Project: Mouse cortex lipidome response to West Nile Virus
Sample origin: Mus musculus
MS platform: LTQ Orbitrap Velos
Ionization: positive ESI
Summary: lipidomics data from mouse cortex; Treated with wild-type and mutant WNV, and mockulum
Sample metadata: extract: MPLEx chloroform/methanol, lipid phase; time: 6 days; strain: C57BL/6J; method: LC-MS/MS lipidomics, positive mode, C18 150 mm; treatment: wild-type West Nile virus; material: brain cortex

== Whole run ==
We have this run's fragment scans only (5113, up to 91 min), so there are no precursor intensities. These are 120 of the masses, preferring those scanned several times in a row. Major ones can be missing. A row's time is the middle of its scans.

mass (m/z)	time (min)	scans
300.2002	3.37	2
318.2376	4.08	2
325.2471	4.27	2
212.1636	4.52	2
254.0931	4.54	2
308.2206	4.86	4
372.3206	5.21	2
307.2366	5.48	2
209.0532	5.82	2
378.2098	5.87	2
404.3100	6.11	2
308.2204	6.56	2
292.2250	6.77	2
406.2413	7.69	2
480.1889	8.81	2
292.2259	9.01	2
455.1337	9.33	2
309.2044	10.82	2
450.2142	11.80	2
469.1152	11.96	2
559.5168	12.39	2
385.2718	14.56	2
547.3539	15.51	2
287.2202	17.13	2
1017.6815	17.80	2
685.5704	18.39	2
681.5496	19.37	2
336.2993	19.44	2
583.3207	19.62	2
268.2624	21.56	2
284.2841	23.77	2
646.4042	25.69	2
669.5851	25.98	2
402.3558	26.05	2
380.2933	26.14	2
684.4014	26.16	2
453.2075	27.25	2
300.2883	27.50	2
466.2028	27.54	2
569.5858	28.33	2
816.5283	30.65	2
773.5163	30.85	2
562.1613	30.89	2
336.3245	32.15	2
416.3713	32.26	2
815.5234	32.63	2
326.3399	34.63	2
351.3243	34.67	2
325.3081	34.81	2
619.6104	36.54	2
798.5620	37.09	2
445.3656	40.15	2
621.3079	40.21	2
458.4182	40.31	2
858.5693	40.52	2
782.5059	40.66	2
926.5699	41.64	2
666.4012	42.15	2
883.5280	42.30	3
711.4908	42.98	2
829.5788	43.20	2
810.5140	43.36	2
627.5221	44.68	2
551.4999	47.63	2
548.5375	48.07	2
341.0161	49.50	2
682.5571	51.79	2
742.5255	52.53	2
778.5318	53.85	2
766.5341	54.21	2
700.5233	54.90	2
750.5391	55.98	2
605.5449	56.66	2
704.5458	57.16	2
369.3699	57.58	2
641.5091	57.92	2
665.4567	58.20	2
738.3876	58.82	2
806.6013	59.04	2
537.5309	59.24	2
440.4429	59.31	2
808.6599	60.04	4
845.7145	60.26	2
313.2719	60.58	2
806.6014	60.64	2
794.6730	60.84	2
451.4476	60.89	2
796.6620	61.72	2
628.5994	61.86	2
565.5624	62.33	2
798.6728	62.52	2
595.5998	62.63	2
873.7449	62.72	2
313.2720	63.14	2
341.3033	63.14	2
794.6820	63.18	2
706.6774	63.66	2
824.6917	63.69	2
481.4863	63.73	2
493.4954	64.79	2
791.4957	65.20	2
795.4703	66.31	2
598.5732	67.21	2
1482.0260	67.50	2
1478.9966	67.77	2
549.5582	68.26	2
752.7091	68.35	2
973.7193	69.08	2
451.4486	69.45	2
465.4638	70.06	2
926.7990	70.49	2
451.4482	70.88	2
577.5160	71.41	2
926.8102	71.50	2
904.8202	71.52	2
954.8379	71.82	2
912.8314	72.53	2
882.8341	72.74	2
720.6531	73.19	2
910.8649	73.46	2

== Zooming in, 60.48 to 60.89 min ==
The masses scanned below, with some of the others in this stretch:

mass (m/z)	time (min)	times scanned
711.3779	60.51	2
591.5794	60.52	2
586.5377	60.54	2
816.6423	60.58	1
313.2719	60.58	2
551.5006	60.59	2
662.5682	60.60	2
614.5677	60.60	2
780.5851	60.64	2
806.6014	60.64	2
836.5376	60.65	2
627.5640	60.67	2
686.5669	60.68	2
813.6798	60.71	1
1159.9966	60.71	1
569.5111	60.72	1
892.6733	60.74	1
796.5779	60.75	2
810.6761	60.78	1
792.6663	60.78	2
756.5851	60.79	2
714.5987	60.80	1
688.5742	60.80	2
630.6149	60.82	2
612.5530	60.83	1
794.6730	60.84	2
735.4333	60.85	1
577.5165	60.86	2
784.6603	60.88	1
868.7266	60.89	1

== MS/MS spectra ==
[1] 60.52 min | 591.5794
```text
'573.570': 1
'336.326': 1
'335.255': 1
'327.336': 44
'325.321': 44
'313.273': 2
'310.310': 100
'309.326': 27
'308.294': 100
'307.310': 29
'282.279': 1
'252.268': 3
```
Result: Tentatively N-[2-[[(Z)-octadec-9-enoyl]amino]ethyl]octadecanamide, CCCCCCCCC=CCCCCCCCC(=O)NCCNC(=O)CCCCCCCCCCCCCCCCC or a related isomer (C38H74N2O2, [M+H]+). (p = 0.64).
Fragment ions:
- m/z 307.310 C20H39N2+
- m/z 308.294 C20H38NO+
- m/z 309.326 C20H41N2+
- m/z 310.310 C20H40NO+
- m/z 325.321 C20H41N2O+
- m/z 327.336 C20H43N2O+

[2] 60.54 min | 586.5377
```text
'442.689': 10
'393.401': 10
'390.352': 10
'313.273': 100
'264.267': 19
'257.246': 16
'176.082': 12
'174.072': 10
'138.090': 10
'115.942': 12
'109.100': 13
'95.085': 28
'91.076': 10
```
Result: Tentative composition C35H72NO5+.
Fragment ions:
- m/z 91.076 C4H11O2+
- m/z 95.085 C7H11+
- m/z 109.100 C8H13+
- m/z 257.246 C16H33O2+
- m/z 264.267 C18H34N+
- m/z 313.273 C19H37O3+

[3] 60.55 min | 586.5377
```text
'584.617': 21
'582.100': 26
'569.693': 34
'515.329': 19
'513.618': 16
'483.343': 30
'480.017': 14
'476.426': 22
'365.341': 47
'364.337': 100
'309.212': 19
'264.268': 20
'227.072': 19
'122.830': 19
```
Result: The ion is C35H72NO5+. This scan alone may not settle the call.

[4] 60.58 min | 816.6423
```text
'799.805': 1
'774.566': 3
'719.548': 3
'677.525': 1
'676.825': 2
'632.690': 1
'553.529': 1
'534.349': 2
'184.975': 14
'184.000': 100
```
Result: Tentative composition C46H91NO8P+. (p = 0.51).
Fragment ions:
- m/z 184.000 C3H7NO6P+

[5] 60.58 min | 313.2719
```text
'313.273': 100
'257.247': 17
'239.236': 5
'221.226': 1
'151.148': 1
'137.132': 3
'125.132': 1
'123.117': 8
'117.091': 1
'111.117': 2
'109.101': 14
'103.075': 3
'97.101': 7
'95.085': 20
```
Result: The ion is C19H37O3+. (p = 1.00). Likely class: Glycerolipids. Possibly formed in the source.
Fragment ions:
- m/z 95.085 C7H11+
- m/z 97.101 C7H13+
- m/z 103.075 C5H11O2+
- m/z 109.101 C8H13+
- m/z 111.117 C8H15+
- m/z 117.091 C6H13O2+
- m/z 123.117 C9H15+
- m/z 125.132 C9H17+
- m/z 137.132 C10H17+
- m/z 151.148 C11H19+
- m/z 221.226 C16H29+
- m/z 239.236 C16H31O+
- m/z 257.247 C16H33O2+
- m/z 313.273 C19H37O3+ precursor

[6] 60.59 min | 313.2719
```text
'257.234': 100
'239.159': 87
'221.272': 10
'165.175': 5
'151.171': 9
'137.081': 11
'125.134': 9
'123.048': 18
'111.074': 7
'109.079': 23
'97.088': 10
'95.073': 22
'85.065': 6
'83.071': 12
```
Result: The ion is C19H37O3+. This scan alone may not settle the call. Some main peaks are unassigned, so the spectrum may be mixed.

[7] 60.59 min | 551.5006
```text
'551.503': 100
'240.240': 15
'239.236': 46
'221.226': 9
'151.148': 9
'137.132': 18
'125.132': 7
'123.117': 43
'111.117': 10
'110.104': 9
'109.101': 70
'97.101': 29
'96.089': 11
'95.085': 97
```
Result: The ion is C35H67O4+. (p = 1.00).
Fragment ions:
- m/z 95.085 C7H11+
- m/z 97.101 C7H13+
- m/z 109.101 C8H13+
- m/z 111.117 C8H15+
- m/z 123.117 C9H15+
- m/z 125.132 C9H17+
- m/z 137.132 C10H17+
- m/z 151.148 C11H19+
- m/z 221.226 C16H29+
- m/z 239.236 C16H31O+
- m/z 551.503 C35H67O4+ precursor

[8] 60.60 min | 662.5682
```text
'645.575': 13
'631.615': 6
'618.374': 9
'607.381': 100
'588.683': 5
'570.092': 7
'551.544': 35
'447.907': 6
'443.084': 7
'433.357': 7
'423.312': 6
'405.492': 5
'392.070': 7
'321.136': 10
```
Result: Tentative composition C41H76NO5+. This scan alone may not settle the call.

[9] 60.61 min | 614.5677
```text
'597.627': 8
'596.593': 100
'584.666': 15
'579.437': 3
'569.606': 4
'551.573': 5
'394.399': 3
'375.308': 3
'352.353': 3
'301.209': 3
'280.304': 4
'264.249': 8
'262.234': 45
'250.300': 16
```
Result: Tentative composition C37H76NO5+. This scan alone may not settle the call.

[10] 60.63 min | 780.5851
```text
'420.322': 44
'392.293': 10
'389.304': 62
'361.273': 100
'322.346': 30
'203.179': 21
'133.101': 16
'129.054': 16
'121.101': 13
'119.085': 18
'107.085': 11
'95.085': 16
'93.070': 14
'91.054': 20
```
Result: The ion is C45H83NO7P+. (p = 1.00). Likely class: Glycerophospholipids.
Fragment ions:
- m/z 91.054 C7H7+
- m/z 93.070 C7H9+
- m/z 95.085 C7H11+
- m/z 107.085 C8H11+
- m/z 119.085 C9H11+
- m/z 121.101 C9H13+
- m/z 129.054 C6H9O3+
- m/z 133.101 C10H13+
- m/z 203.179 C15H23+
- m/z 322.346 C22H44N+
- m/z 361.273 C23H37O3+
- m/z 389.304 C25H41O3+
- m/z 420.322 C22H47NO4P+

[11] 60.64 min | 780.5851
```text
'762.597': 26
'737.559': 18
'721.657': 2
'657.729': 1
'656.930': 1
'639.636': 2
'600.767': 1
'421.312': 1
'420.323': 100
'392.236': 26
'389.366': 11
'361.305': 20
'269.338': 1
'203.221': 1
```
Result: Tentative composition C45H83NO7P+. (p = 0.88). Likely class: Glycerophospholipids.
Fragment ions:
- m/z 389.366 C26H47NO+•

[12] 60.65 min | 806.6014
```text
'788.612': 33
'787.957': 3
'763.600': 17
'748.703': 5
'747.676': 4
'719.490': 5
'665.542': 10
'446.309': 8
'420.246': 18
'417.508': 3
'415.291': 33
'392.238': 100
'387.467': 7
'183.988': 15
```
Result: A weak lead: PE 42:4, C47H86NO8P, [M+H-H2O]+. (p = 0.58).
Fragment ions:
- m/z 392.238 C29H30N+
- m/z 763.600 C46H84O6P+

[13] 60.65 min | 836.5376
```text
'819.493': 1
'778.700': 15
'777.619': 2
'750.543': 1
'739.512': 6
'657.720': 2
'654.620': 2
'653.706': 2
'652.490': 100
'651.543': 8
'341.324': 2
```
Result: Probably PS 40:6, C46H78NO10P, as [M+H]+. This scan alone may not settle the call. (p = 0.74).
Fragment ions:
- m/z 651.543 C40H76O4P+

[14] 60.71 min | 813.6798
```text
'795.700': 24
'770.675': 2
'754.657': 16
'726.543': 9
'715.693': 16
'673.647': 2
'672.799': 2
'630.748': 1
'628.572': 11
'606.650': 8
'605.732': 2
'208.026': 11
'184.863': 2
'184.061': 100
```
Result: Tentative composition C47H94N2O6P+. This scan alone may not settle the call.

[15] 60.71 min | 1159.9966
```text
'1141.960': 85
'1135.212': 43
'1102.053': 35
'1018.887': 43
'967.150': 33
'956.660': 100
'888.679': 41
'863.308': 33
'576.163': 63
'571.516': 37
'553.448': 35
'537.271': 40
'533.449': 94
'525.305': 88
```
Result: Tentative composition C70H136NaO10+. This ion alone may not settle the call.

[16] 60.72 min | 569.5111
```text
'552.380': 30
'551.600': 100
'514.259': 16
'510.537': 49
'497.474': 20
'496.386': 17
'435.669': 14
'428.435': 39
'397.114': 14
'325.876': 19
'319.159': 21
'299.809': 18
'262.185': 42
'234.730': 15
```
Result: Tentative composition C35H69O5+. This ion alone may not settle the call.

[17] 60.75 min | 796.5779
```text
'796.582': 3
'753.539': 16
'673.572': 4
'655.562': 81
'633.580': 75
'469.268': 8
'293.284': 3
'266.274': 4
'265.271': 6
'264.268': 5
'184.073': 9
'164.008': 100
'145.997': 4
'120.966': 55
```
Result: Tentative composition C43H84NNaO8P+. (p = 0.71).
Fragment ions:
- m/z 145.997 C2H6NNaO3P+
- m/z 164.008 C2H8NNaO4P+
- m/z 264.268 C18H34N+
- m/z 469.268 C23H43NaO6P+
- m/z 655.562 C41H76NaO4+
- m/z 753.539 C41H79NaO8P+
- m/z 796.582 C43H84NNaO8P+ precursor

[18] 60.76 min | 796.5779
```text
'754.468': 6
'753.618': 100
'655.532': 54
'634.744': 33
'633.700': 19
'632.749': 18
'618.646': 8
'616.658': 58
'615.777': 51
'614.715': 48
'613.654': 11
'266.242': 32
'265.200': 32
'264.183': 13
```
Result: Tentative composition C43H84NNaO8P+. This scan alone may not settle the call. Some main peaks are unassigned, so the spectrum may be mixed.

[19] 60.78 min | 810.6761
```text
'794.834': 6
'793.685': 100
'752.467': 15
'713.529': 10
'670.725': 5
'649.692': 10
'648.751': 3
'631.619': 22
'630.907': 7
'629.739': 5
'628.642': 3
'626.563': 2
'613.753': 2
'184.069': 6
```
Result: Tentative composition C48H92NO8+.

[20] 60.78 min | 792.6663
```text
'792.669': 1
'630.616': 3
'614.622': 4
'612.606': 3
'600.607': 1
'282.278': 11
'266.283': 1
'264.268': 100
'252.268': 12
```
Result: Ion C48H90NO7+, likely [M+H-H2O]+ of C48H91NO8; structure open. (p = 0.99).
Fragment ions:
- m/z 252.268 C17H34N+
- m/z 264.268 C18H34N+
- m/z 282.278 C18H36NO+
- m/z 792.669 C48H90NO7+ precursor

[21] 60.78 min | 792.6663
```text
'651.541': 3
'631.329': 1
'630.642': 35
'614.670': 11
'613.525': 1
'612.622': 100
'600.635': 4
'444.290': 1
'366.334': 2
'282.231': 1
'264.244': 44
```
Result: The ion is C48H90NO7+. This scan alone may not settle the call.

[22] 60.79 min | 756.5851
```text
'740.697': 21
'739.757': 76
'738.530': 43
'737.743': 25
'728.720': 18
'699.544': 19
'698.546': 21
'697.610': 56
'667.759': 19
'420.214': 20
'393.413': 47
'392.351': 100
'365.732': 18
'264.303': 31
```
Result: A weak lead: PE O-38:3, C43H82NO7P, [M+H]+.

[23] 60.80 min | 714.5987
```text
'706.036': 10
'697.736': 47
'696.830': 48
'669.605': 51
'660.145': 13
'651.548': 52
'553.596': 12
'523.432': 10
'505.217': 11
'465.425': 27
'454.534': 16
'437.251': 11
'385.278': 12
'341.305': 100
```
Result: Tentative composition C45H80NO5+.

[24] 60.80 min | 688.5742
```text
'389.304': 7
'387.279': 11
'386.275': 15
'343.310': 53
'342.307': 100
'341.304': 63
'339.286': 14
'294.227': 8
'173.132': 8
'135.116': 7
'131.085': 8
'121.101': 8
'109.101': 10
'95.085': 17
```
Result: Small ions: 173.132 C13H17+, 135.116 C10H15+, 131.085 C10H11+, 121.101 C9H13+, 109.101 C8H13+, 95.085 C7H11+.

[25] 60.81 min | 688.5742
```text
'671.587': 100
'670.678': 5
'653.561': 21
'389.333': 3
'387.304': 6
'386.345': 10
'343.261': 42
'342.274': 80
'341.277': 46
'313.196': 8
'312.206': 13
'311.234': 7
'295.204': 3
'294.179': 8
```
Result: Tentative composition C43H76NO5+. What was isolated is the M+2 isotope of that ion.

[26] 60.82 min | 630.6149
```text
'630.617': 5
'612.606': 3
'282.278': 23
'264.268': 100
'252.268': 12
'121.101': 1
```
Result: [M+H-H2O]+ of Cer 18:1;O2/24:1, C42H81NO3 (rule-based lipid annotation).
Fragment ions:
- m/z 252.268 C17H34N+
- m/z 264.268 C18H34N+
- m/z 282.278 C18H36NO+
- m/z 630.617 C42H80NO2+ precursor

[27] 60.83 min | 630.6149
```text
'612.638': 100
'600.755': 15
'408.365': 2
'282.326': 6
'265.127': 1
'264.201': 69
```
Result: The ion is C42H80NO2+. This scan alone may not settle the call. Some main peaks are unassigned, so the spectrum may be mixed.

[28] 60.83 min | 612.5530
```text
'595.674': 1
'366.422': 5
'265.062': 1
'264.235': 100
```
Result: Tentative composition C37H74NO5+.

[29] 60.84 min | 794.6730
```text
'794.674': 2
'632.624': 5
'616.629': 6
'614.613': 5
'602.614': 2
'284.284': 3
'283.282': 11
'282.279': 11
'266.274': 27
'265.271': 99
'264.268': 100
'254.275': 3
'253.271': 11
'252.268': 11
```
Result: The ion is C48H90NO7+. What was isolated is the M+2 isotope of that ion.

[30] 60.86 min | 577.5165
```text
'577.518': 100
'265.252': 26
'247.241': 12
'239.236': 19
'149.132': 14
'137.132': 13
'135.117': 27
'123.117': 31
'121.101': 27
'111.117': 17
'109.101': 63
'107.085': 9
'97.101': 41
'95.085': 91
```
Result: The ion is C37H69O4+. (p = 1.00). Likely class: Glycerolipids.
Fragment ions:
- m/z 95.085 C7H11+
- m/z 97.101 C7H13+
- m/z 107.085 C8H11+
- m/z 109.101 C8H13+
- m/z 111.117 C8H15+
- m/z 121.101 C9H13+
- m/z 123.117 C9H15+
- m/z 135.117 C10H15+
- m/z 137.132 C10H17+
- m/z 149.132 C11H17+
- m/z 239.236 C16H31O+
- m/z 247.241 C18H31+
- m/z 265.252 C18H33O+
- m/z 577.518 C37H69O4+ precursor

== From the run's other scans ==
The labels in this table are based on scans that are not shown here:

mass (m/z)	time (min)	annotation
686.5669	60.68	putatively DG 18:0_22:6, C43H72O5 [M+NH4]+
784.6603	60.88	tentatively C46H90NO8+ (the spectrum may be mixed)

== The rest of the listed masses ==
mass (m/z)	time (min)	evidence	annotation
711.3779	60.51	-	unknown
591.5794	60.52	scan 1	tentatively N-[2-[[(Z)-octadec-9-enoyl]amino]ethyl]octadecanamide or an isomer, C38H74N2O2 [M+H]+, usually a lab contaminant
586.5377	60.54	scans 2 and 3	tentatively C35H72NO5+
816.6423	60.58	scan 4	tentatively C46H91NO8P+
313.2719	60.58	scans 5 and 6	C19H37O3+
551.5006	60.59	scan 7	C35H67O4+
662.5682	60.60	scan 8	tentatively C41H76NO5+
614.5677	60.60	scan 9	tentatively C37H76NO5+
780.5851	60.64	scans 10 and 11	C45H83NO7P+
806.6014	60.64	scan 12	tentatively PE 42:4, C47H86NO8P [M+H-H2O]+
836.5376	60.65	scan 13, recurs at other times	likely PS 40:6, C46H78NO10P [M+H]+ (perhaps background, or a peak's tail)
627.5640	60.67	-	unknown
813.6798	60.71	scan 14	tentatively C47H94N2O6P+
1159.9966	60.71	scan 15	tentatively C70H136NaO10+
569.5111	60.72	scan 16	tentatively C35H69O5+
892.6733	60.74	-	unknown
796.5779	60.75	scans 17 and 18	tentatively C43H84NNaO8P+
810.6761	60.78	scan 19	tentatively C48H92NO8+
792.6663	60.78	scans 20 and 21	probably C48H91NO8 [M+H-H2O]+
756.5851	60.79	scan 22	tentatively PE O-38:3, C43H82NO7P [M+H]+
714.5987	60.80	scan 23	tentatively C45H80NO5+
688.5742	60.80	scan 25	perhaps an isotope peak of C43H76NO5+
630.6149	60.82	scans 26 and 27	Cer 18:1;O2/24:1, C42H81NO3 [M+H-H2O]+
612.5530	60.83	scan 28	tentatively C37H74NO5+
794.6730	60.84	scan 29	perhaps an isotope peak of C48H90NO7+
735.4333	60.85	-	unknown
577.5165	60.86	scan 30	C37H69O4+
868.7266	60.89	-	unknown